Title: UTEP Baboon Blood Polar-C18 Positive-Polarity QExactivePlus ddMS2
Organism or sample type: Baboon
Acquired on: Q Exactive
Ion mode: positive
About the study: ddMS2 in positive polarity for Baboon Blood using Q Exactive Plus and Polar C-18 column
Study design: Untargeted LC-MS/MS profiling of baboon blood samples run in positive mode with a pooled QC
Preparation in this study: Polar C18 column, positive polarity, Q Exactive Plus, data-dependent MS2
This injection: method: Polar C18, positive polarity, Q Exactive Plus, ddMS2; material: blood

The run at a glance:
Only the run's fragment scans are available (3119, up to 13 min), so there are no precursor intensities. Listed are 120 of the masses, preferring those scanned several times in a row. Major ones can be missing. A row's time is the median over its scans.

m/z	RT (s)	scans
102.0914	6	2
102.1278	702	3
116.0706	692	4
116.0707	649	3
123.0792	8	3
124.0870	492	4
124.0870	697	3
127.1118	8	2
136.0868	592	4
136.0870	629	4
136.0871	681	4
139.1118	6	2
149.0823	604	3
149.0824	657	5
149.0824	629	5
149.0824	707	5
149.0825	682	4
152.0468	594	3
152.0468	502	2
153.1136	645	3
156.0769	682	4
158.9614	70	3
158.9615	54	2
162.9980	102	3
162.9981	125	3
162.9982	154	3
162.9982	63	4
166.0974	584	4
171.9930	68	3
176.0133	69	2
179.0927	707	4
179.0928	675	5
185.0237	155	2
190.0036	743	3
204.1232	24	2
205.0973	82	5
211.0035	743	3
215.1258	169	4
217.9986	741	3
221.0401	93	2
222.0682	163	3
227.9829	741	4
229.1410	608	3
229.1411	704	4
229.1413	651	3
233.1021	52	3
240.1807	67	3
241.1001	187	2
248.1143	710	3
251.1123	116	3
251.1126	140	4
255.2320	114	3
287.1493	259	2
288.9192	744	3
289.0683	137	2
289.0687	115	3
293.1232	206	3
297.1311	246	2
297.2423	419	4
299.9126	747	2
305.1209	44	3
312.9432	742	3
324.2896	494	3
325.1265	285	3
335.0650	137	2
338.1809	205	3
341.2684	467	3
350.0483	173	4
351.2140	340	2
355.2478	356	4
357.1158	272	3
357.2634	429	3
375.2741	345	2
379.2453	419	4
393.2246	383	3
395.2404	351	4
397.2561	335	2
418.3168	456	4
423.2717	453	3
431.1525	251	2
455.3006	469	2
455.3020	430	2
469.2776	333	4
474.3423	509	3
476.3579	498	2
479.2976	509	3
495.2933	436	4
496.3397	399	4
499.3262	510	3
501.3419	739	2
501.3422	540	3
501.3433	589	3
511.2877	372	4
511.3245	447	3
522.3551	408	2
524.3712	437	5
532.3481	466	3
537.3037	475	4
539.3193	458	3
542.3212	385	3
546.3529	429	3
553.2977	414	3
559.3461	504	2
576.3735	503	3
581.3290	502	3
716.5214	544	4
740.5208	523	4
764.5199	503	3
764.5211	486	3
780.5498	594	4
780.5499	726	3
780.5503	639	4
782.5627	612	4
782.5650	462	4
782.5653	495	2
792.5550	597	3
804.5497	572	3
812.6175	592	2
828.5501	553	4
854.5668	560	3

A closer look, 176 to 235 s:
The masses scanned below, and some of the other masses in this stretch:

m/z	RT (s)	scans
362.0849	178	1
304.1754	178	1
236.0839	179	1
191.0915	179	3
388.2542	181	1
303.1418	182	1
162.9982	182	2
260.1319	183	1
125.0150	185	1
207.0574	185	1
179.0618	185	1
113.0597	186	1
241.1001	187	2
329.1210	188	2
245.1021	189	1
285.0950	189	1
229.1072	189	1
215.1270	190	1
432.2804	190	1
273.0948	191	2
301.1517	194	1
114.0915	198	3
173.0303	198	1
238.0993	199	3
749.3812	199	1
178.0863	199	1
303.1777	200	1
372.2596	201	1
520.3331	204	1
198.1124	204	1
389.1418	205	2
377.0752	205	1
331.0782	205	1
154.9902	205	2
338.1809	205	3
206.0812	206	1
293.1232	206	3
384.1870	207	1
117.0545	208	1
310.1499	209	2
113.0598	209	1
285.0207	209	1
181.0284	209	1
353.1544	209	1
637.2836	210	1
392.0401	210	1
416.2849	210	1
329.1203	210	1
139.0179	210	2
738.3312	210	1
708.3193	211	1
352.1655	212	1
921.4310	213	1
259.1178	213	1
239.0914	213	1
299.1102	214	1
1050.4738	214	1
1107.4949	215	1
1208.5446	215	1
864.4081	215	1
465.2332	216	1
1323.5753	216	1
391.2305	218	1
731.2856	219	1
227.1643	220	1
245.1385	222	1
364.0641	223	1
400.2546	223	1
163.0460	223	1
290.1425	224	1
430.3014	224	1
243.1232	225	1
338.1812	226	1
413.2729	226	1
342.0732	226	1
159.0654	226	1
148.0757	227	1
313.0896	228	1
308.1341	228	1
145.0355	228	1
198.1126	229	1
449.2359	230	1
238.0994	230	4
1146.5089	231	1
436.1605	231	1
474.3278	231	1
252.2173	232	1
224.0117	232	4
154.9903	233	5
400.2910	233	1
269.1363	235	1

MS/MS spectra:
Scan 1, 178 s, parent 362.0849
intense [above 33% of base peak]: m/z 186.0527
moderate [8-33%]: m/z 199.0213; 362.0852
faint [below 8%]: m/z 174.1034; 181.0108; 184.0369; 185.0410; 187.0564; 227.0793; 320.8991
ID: Likely formula C15H17NO8 ([M+Na]+, ion C15H17NNaO8+). Confidence 0.76. Class: Organooxygen compounds.
Assigned peaks: 184.0369: C9H7NNaO2+; 186.0527: C9H9NNaO2+; 199.0213: C6H8NaO6+; 362.0852: C15H17NNaO8+ (precursor)
Chance of each structure for C15H17NO8 [M+Na]+: 0.07 6-Hydroxy-5-methoxyindole glucuronide, COc1cc2cc[nH]c2cc1OC1OC(C(=O)O)C(O)C(O)C1O; 0.03 5-Hydroxy-6-methoxyindole glucuronide, COc1cc2[nH]ccc2cc1OC1OC(C(=O)O)C(O)C(O)C1O; 0.90 not listed

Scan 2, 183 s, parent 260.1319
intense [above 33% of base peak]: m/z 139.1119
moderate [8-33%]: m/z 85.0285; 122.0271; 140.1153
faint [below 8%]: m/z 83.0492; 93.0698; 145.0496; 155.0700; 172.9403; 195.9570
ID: Likely formula C12H21NO3S ([M+H]+, ion C12H22NO3S+). Confidence 0.71. Class: Carboxylic acids and derivatives.
Assigned peaks: 83.0492: C5H7O+; 85.0285: C4H5O2+; 93.0698: C7H9+; 122.0271: C3H8NO2S+; 139.1119: C9H15O+; 155.0700: C8H11O3+

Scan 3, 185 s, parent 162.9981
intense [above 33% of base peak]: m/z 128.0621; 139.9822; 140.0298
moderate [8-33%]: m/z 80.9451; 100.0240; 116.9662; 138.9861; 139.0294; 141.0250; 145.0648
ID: Reads as inorganic or metal-containing ion. This scan alone may not settle the call. Confidence 0.78.

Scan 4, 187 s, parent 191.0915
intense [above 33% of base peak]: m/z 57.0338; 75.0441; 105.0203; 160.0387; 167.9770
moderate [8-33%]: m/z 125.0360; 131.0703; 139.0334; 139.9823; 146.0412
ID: Tentative composition C8H15O5+. Much of the strong signal is not assigned to this ion.

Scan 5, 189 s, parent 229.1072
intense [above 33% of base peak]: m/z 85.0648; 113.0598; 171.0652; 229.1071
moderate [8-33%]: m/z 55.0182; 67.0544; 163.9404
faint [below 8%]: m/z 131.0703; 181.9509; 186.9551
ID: Tentative composition C11H17O5+. Confidence 0.73.
Assigned peaks: 55.0182: C3H3O+; 67.0544: C5H7+; 85.0648: C5H9O+; 113.0598: C6H9O2+; 131.0703: C6H11O3+ (C5H6O2 lost); 171.0652: C8H11O4+ (C3H6O lost); 229.1071: C11H17O5+ (precursor)

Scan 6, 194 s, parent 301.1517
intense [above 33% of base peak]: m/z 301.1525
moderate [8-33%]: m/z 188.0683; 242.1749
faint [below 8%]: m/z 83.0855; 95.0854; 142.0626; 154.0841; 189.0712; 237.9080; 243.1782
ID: [M+Na]+ of C15H22N2O3; a weak lead is H-Phe-Leu-OH, CC(C)CC(NC(=O)C(N)Cc1ccccc1)C(=O)O or something close to it. Confidence 0.60.
Assigned peaks: 83.0855: C6H11+; 95.0854: C7H11+; 142.0626: C8H9NNa+; 154.0841: C6H13NNaO2+; 188.0683: C9H11NNaO2+; 301.1525: C15H22N2NaO3+ (precursor)
Chance of each structure for C15H22N2O3 [M+Na]+: 0.09 H-Phe-Leu-OH, CC(C)CC(NC(=O)C(N)Cc1ccccc1)C(=O)O; 0.04 H-Leu-Phe-OH, CC(C)CC(N)C(=O)NC(Cc1ccccc1)C(=O)O; 0.87 not listed

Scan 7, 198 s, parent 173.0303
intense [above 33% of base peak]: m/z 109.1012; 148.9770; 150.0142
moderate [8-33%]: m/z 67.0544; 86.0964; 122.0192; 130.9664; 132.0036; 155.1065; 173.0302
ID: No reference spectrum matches. No formula scored well.

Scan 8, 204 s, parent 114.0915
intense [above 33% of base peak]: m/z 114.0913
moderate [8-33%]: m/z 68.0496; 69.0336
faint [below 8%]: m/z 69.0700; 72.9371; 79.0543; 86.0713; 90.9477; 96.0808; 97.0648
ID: Tentatively Caprolactam, OC1=NCCCCC1 (C6H11NO, [M+H]+). Confidence 0.59.
Assigned peaks: 68.0496: C4H6N+ (C2H6O lost); 69.0336: C4H5O+ (C2H7N lost); 69.0700: C5H9+ (CH3NO lost); 79.0543: C6H7+ (H2O + NH3 lost); 96.0808: C6H10N+ (H2O lost); 97.0648: C6H9O+ (NH3 lost); 114.0913: C6H12NO+ (precursor)
Chance of each structure: 0.59 Caprolactam, OC1=NCCCCC1 as [M+H]+; 0.08 Aminocaproic acid, NCCCCCC(=O)O as [M+H-H2O]+; 0.33 not listed

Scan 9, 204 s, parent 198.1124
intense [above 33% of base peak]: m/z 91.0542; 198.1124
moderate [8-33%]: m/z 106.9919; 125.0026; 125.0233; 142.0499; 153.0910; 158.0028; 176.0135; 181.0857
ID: Tentative composition C10H16NO3+. Confidence 0.84.
Assigned peaks: 91.0542: C7H7+; 125.0233: C6H5O3+ (C4H11N lost); 142.0499: C6H8NO3+ (C4H8 lost); 153.0910: C9H13O2+ (CH3NO lost); 181.0857: C10H13O3+ (NH3 lost); 198.1124: C10H16NO3+ (precursor)

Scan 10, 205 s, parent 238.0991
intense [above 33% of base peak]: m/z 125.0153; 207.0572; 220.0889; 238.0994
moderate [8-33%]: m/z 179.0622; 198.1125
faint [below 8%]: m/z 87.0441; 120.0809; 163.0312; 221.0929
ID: Likely Ketamine, CNC1(c2ccccc2Cl)CCCCC1=O (C13H16ClNO, [M+H]+). Confidence 0.82. Class: Benzene and substituted derivatives.
Assigned peaks: 120.0809: C8H10N+; 125.0153: C7H6Cl+ chlorobenzyl; 163.0312: C10H8Cl+ (C3H9NO lost); 179.0622: C11H12Cl+ (C2H5NO lost); 207.0572: C12H12ClO+ (CH5N lost); 220.0889: C13H15ClN+ (H2O lost); 238.0994: C13H17ClNO+ (precursor)
Chance of each structure for C13H16ClNO [M+H]+: 0.82 Ketamine, CNC1(c2ccccc2Cl)CCCCC1=O; 0.05 1-(2-Chloro-N-methylbenzimidoyl)cyclopentanol, CN=C(c1ccccc1Cl)C1(O)CCCC1; 0.04 1-(2-chlorophenyl)-2-methyliminocyclohexan-1-ol, CN=C1CCCCC1(O)c1ccccc1Cl; 0.09 not listed

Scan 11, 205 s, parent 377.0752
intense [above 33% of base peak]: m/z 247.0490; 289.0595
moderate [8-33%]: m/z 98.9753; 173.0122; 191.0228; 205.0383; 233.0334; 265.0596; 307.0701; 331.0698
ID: Reads as metal adduct ion. Confidence 0.60.

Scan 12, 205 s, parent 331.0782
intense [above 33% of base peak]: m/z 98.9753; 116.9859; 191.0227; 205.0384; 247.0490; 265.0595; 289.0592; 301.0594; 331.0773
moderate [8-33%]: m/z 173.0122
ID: Tentative composition C12H20KO8+. This ion alone may not settle the call. Much of the strong signal is not assigned to this ion.

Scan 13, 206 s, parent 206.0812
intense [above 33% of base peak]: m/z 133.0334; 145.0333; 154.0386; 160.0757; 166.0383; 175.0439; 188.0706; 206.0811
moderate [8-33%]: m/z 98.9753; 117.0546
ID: Ion formula C11H12NO3+; adduct and structure open. Much of the strong signal is not assigned to this ion.

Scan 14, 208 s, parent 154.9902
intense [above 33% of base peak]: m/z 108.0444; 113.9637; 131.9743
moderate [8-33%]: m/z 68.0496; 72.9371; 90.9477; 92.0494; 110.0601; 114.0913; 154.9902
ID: Reads as iron adduct ion (FeC4H7N2O+). Confidence 0.96.

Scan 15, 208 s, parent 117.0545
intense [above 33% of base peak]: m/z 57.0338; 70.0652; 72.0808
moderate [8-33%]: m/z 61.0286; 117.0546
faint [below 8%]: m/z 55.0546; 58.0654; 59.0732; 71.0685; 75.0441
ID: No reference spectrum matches. No formula scored well. Losses from the precursor: C2H4O2 to 57.0338. Small ions: 61.0286 C2H5O2+, 57.0338 C3H5O+, 55.0546 C4H7+.

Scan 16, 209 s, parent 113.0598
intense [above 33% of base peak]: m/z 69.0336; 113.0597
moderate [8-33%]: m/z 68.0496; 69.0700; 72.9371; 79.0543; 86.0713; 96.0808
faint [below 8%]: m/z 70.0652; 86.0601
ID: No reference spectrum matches. No formula scored well. Losses from the precursor: CO2 to 69.0700. Small ions: 79.0543 C6H7+, 69.0700 C5H9+, 69.0336 C4H5O+, 68.0496 C4H6N+.

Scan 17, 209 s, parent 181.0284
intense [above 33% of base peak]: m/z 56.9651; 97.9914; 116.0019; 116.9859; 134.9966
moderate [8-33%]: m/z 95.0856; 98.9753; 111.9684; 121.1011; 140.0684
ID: Reads as calcium adduct ion (CaC6H9N2O2+). Confidence 0.69.

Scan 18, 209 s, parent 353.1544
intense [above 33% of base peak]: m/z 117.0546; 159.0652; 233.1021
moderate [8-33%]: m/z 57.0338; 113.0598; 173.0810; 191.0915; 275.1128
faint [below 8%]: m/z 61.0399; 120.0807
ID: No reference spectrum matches. Candidate ion formulas, none certain: C13H25N2O9+, score 0.13. Small ions: 173.0810 C8H13O4+, 159.0652 C7H11O4+, 120.0807 C8H10N+, 117.0546 C5H9O3+, 113.0598 C6H9O2+, 57.0338 C3H5O+.

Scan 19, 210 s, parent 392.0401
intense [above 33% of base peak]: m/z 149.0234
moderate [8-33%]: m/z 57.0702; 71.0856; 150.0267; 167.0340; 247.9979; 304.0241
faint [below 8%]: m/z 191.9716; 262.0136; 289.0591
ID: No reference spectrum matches. Candidate ion formulas, none certain: C12H16N3O8P2+, score 0.36; C12H14N3O10S+, score 0.33. Small ions: 71.0856 C5H11+, 57.0702 C4H9+.

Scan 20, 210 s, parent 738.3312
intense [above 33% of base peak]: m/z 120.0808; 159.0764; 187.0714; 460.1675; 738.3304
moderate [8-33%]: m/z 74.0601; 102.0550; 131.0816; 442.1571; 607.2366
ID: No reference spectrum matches. Candidate ion formulas, none certain: C32H48N7O13+, score 0.13. Small ions: 159.0764 C6H11N2O3+, 131.0816 C5H11N2O2+, 120.0808 C8H10N+, 102.0550 C4H8NO2+, 74.0601 C3H8NO+.

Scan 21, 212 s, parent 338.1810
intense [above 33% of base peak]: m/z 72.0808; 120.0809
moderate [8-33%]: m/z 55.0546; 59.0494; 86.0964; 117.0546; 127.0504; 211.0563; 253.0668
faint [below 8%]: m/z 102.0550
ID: Tentative composition C14H28NO8+. This scan alone may not settle the call. Confidence 0.74.
Assigned peaks: 55.0546: C4H7+; 59.0494: C3H7O+; 72.0808: C4H10N+; 86.0964: C5H12N+; 102.0550: C4H8NO2+; 117.0546: C5H9O3+; 120.0809: C8H10N+

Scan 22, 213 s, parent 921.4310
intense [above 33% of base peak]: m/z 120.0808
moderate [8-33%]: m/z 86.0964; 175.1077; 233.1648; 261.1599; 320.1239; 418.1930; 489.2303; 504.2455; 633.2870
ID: Likely formula C40H60N10O15 ([M+H]+, ion C40H61N10O15+). Confidence 0.84.
Assigned peaks: 86.0964: C5H12N+; 120.0808: C8H10N+; 175.1077: C7H15N2O3+; 233.1648: C14H21N2O+; 261.1599: C15H21N2O2+; 320.1239: C15H18N3O5+

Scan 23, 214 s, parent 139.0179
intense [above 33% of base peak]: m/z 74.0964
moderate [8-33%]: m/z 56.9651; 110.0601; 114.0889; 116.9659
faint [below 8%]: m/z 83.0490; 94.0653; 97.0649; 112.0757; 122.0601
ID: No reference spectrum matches. No formula scored well.

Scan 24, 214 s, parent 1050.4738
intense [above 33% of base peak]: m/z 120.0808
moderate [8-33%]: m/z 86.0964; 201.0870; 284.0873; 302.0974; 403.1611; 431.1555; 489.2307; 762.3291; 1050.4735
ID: Tentative composition C45H68N11O18+. Confidence 0.55.
Assigned peaks: 86.0964: C5H12N+; 120.0808: C8H10N+; 201.0870: C8H13N2O4+; 284.0873: C11H14N3O6+; 1050.4735: C45H68N11O18+ (precursor)

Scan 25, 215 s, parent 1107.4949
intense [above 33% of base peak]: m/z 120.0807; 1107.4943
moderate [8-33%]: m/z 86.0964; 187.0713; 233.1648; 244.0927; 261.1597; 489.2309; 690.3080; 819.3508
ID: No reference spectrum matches. No formula scored well. Small ions: 120.0807 C8H10N+, 86.0964 C5H12N+.

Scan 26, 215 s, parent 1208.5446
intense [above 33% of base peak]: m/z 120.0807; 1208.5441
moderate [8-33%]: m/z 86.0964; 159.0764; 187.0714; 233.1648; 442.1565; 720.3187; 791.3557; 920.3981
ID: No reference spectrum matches. No formula scored well. Small ions: 159.0764 C6H11N2O3+, 120.0807 C8H10N+, 86.0964 C5H12N+.

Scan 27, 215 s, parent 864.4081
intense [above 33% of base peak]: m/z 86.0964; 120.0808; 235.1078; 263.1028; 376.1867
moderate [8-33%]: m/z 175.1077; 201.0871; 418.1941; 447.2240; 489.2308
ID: Likely formula C38H57N9O14 ([M+H]+, ion C38H58N9O14+). This scan alone may not settle the call. Confidence 0.71.
Assigned peaks: 86.0964: C5H12N+; 120.0808: C8H10N+; 175.1077: C7H15N2O3+; 201.0871: C8H13N2O4+; 235.1078: C12H15N2O3+; 263.1028: C13H15N2O4+
Chance of each structure for C38H57N9O14 [M+H]+: 0.11 CC(C)CC(NC(=O)C(Cc1ccccc1)NC(=O)C(N)CC(=O)O)C(=O)NC(C)C(=O)NC(CCC(=O)O)C(=O)NCC(=O)NCC(=O)NCC(=O)NC(C(=O)O)C(C)C (in silico); 0.89 not listed

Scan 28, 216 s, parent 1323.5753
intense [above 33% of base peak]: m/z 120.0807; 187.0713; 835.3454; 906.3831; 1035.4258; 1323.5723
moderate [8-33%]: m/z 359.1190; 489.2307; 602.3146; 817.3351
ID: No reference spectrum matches. No formula scored well. Small ions: 120.0807 C8H10N+.

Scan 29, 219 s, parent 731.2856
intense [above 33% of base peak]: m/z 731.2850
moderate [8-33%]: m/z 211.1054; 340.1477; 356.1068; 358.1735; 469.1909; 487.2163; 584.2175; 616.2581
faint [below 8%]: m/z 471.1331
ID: Likely formula C31H44N6O13 ([M+Na]+, ion C31H44N6NaO13+). This ion alone may not settle the call. Confidence 0.84.
Assigned peaks: 211.1054: C8H16N2NaO3+; 616.2581: C27H39N5NaO10+; 731.2850: C31H44N6NaO13+ (precursor)

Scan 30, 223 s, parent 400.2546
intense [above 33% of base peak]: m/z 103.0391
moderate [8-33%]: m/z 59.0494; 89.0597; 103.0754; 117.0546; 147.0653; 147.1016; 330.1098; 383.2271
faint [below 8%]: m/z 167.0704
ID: Likely formula C17H34O9 ([M+NH4]+, ion C17H38NO9+). Confidence 0.97.
Assigned peaks: 59.0494: C3H7O+; 89.0597: C4H9O2+; 103.0391: C4H7O3+; 103.0754: C5H11O2+; 117.0546: C5H9O3+; 147.0653: C6H11O4+; 147.1016: C7H15O3+; 167.0704: C9H11O3+; 383.2271: C17H35O9+ (NH3 lost)
Chance of each structure for C17H34O9 [M+NH4]+: 0.14 CCOCCOCCOCCOCCOCCOCCOCC(=O)OC; 0.12 CCOC(=O)COCCOCCOCCOCCOCCOCCOC; 0.74 not listed

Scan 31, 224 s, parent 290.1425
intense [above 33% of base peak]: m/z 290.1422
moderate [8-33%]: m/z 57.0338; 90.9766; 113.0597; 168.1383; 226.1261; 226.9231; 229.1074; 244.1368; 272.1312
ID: Likely formula C13H23NO4S ([M+H]+, ion C13H24NO4S+). This scan alone may not settle the call. Confidence 0.71.
Assigned peaks: 57.0338: C3H5O+; 113.0597: C6H9O2+; 168.1383: C10H18NO+; 226.1261: C12H20NOS+ (CH2O2 + H2O lost); 244.1368: C12H22NO2S+ (CH2O2 lost); 272.1312: C13H22NO3S+ (H2O lost); 290.1422: C13H24NO4S+ (precursor)

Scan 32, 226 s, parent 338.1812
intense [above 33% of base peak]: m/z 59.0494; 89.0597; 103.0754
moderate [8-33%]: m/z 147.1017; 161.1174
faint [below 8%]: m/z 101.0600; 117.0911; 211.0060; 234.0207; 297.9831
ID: Tentative composition C14H28NO8+. This scan alone may not settle the call. Confidence 0.70.
Assigned peaks: 59.0494: C3H7O+; 89.0597: C4H9O2+; 101.0600: C5H9O2+; 103.0754: C5H11O2+; 117.0911: C6H13O2+; 147.1017: C7H15O3+; 161.1174: C8H17O3+

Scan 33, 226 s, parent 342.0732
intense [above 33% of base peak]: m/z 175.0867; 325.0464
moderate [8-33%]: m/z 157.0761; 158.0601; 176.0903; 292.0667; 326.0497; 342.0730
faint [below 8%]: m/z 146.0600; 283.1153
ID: Likely formula C17H15N3OS2 ([M+H]+, ion C17H16N3OS2+). Confidence 0.88.
Assigned peaks: 146.0600: C9H8NO+; 157.0761: C10H9N2+; 158.0601: C10H8NO+; 175.0867: C10H11N2O+; 292.0667: C17H12N2OS+•; 325.0464: C17H13N2OS2+ (NH3 lost); 342.0730: C17H16N3OS2+ (precursor)

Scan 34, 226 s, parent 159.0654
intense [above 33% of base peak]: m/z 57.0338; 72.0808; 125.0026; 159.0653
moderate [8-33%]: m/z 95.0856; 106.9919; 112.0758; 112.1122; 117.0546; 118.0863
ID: Ion formula C7H11O4+; adduct and structure open.

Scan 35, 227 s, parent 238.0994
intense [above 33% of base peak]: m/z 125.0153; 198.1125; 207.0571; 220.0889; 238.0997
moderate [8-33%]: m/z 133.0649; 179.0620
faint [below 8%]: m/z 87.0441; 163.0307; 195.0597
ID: Likely Ketamine, CNC1(c2ccccc2Cl)CCCCC1=O (C13H16ClNO, [M+H]+). Confidence 0.82. Class: Benzene and substituted derivatives.
Assigned peaks: 125.0153: C7H6Cl+ chlorobenzyl; 133.0649: C9H9O+; 163.0307: C10H8Cl+ (C3H9NO lost); 179.0620: C11H12Cl+ (C2H5NO lost); 207.0571: C12H12ClO+ (CH5N lost); 220.0889: C13H15ClN+ (H2O lost); 238.0997: C13H17ClNO+ (precursor)
Chance of each structure for C13H16ClNO [M+H]+: 0.82 Ketamine, CNC1(c2ccccc2Cl)CCCCC1=O; 0.05 1-(2-Chloro-N-methylbenzimidoyl)cyclopentanol, CN=C(c1ccccc1Cl)C1(O)CCCC1; 0.04 1-(2-chlorophenyl)-2-methyliminocyclohexan-1-ol, CN=C1CCCCC1(O)c1ccccc1Cl; 0.09 not listed

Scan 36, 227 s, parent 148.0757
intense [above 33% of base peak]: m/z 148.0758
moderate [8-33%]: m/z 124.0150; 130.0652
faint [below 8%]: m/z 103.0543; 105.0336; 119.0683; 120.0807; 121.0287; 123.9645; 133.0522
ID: Ion formula C9H10NO+; adduct and structure open.

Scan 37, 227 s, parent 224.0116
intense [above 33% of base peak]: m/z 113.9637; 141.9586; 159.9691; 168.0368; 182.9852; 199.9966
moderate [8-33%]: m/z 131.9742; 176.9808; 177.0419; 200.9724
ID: Reads as inorganic or metal-containing ion. Confidence 0.80.

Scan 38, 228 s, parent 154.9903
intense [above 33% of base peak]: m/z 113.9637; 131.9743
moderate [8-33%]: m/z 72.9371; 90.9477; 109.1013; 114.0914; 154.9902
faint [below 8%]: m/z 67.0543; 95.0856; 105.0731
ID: Reads as inorganic or metal-containing ion. Confidence 0.80.

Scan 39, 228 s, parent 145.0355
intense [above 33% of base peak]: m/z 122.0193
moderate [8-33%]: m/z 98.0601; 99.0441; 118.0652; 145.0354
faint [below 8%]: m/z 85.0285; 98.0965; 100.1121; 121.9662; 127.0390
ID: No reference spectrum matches. No formula scored well. Small ions: 99.0441 C5H7O2+.

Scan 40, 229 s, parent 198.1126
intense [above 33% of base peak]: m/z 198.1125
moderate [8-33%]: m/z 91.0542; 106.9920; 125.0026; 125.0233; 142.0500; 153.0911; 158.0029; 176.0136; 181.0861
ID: Tentative composition C10H16NO3+. Confidence 0.76.
Assigned peaks: 91.0542: C7H7+; 125.0233: C6H5O3+ (C4H11N lost); 142.0500: C6H8NO3+ (C4H8 lost); 153.0911: C9H13O2+ (CH3NO lost); 181.0861: C10H13O3+ (NH3 lost); 198.1125: C10H16NO3+ (precursor)

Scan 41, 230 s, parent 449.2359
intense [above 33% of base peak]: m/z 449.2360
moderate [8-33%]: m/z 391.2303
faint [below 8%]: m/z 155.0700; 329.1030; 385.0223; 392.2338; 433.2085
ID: Likely formula C19H38O10 ([M+Na]+, ion C19H38NaO10+). This ion alone may not settle the call. Confidence 0.86.
Assigned peaks: 155.0700: C8H11O3+; 391.2303: C17H36NaO8+ (C2H2O2 lost); 449.2360: C19H38NaO10+ (precursor)

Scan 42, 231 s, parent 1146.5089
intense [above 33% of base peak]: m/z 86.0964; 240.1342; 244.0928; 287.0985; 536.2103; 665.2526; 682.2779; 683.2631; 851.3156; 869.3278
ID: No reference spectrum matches. No formula scored well. Small ions: 86.0964 C5H12N+.

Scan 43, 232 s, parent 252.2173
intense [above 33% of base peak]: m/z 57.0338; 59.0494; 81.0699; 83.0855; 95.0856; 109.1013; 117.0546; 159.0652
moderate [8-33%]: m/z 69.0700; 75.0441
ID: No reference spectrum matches. No formula scored well.

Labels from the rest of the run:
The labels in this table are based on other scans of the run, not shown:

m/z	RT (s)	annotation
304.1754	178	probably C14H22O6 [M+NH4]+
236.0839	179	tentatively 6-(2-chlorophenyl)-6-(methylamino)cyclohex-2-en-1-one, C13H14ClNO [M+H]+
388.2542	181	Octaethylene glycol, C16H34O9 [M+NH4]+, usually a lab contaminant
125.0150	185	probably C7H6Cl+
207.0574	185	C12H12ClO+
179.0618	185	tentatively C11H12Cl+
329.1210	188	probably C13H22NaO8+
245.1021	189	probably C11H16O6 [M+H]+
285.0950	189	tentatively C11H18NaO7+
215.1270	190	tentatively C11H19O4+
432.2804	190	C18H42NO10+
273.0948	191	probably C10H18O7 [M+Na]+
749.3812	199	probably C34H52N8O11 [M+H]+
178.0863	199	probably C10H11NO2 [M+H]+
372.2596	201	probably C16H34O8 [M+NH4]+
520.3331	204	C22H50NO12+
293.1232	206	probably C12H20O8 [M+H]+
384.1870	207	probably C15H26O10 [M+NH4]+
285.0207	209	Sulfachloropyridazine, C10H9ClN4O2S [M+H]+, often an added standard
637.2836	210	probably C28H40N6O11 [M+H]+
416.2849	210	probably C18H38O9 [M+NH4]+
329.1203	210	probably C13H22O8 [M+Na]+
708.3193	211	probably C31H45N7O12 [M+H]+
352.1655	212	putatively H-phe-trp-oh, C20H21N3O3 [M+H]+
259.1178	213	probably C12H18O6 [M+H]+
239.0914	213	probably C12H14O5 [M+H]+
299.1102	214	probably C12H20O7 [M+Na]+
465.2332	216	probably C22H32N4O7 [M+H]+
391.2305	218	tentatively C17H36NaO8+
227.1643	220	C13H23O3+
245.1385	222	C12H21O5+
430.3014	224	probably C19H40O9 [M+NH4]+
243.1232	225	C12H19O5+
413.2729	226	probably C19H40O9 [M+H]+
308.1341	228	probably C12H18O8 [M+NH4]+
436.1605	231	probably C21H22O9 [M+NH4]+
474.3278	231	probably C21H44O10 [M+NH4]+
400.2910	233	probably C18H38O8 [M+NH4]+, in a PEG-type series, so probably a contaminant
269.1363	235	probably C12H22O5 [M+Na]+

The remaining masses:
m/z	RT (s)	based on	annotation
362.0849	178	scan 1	probably C15H17NO8 [M+Na]+
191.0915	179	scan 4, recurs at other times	tentatively C8H15O5+ (the spectrum may be mixed) (perhaps background, or a peak's tail)
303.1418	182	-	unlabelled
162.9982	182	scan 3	probably an inorganic or metal-containing ion
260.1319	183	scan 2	probably C12H21NO3S [M+H]+
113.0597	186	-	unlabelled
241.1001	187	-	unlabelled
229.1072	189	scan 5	tentatively C11H17O5+
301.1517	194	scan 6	tentatively H-Phe-Leu-OH or an isomer, C15H22N2O3 [M+Na]+
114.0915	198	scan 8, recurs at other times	tentatively Caprolactam, C6H11NO [M+H]+, usually a lab contaminant (perhaps background, or a peak's tail)
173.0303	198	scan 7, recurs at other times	unlabelled (perhaps background, or a peak's tail)
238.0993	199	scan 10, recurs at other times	likely Ketamine, C13H16ClNO [M+H]+ (perhaps background, or a peak's tail)
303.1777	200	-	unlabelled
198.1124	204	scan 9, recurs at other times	tentatively C10H16NO3+ (perhaps background, or a peak's tail)
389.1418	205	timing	probably [M+Na]+ of the molecule that gives 384.1870 (C15H26O10)
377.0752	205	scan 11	probably a metal adduct ion
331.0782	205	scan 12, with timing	probably [M+K]+ of the molecule that gives 293.1232 (C12H20O8)
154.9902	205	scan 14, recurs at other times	probably an iron adduct ion (perhaps background, or a peak's tail)
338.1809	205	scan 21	tentatively C14H28NO8+
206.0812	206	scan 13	probably C11H12NO3+ (the spectrum may be mixed)
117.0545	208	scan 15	unlabelled
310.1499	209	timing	probably [M+NH4]+ of the molecule that gives 293.1232 (C12H20O8)
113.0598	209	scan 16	unlabelled
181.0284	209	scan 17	probably a calcium adduct ion
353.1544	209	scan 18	unlabelled
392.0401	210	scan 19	unlabelled
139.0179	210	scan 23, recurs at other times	unlabelled (perhaps background, or a peak's tail)
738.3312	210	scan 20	unlabelled
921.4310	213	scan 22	probably C40H60N10O15 [M+H]+
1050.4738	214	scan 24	tentatively C45H68N11O18+
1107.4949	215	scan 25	unlabelled
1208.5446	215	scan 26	unlabelled
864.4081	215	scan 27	probably C38H57N9O14 [M+H]+
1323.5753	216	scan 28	unlabelled
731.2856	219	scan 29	probably C31H44N6O13 [M+Na]+
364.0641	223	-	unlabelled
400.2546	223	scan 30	probably C17H34O9 [M+NH4]+
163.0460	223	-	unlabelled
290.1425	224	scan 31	probably C13H23NO4S [M+H]+
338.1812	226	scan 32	tentatively C14H28NO8+
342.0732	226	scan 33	probably C17H15N3OS2 [M+H]+
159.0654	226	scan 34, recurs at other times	probably C7H11O4+ (perhaps background, or a peak's tail)
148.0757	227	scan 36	probably C9H10NO+
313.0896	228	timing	probably [M+Na]+ of the molecule that gives 308.1341 (C12H18O8)
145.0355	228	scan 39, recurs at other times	unlabelled (perhaps background, or a peak's tail)
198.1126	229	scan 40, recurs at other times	tentatively C10H16NO3+ (perhaps background, or a peak's tail)
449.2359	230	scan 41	probably C19H38O10 [M+Na]+
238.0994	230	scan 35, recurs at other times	likely Ketamine, C13H16ClNO [M+H]+ (perhaps background, or a peak's tail)
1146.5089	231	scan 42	unlabelled
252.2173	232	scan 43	unlabelled
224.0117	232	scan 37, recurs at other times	probably an inorganic or metal-containing ion (perhaps background, or a peak's tail)
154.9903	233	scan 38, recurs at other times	probably an inorganic or metal-containing ion (perhaps background, or a peak's tail)

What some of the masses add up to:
- At 206 s, 3 masses probably come from one molecule, C12H20O8: 293.1232 [M+H]+, 310.1499 [M+NH4]+ and 331.0782 [M+K]+.
- At 207 s, 2 masses probably come from one molecule, C15H26O10: 384.1870 [M+NH4]+ and 389.1418 [M+Na]+.
- At 228 s, 2 masses probably come from one molecule, C12H18O8: 308.1341 [M+NH4]+ and 313.0896 [M+Na]+.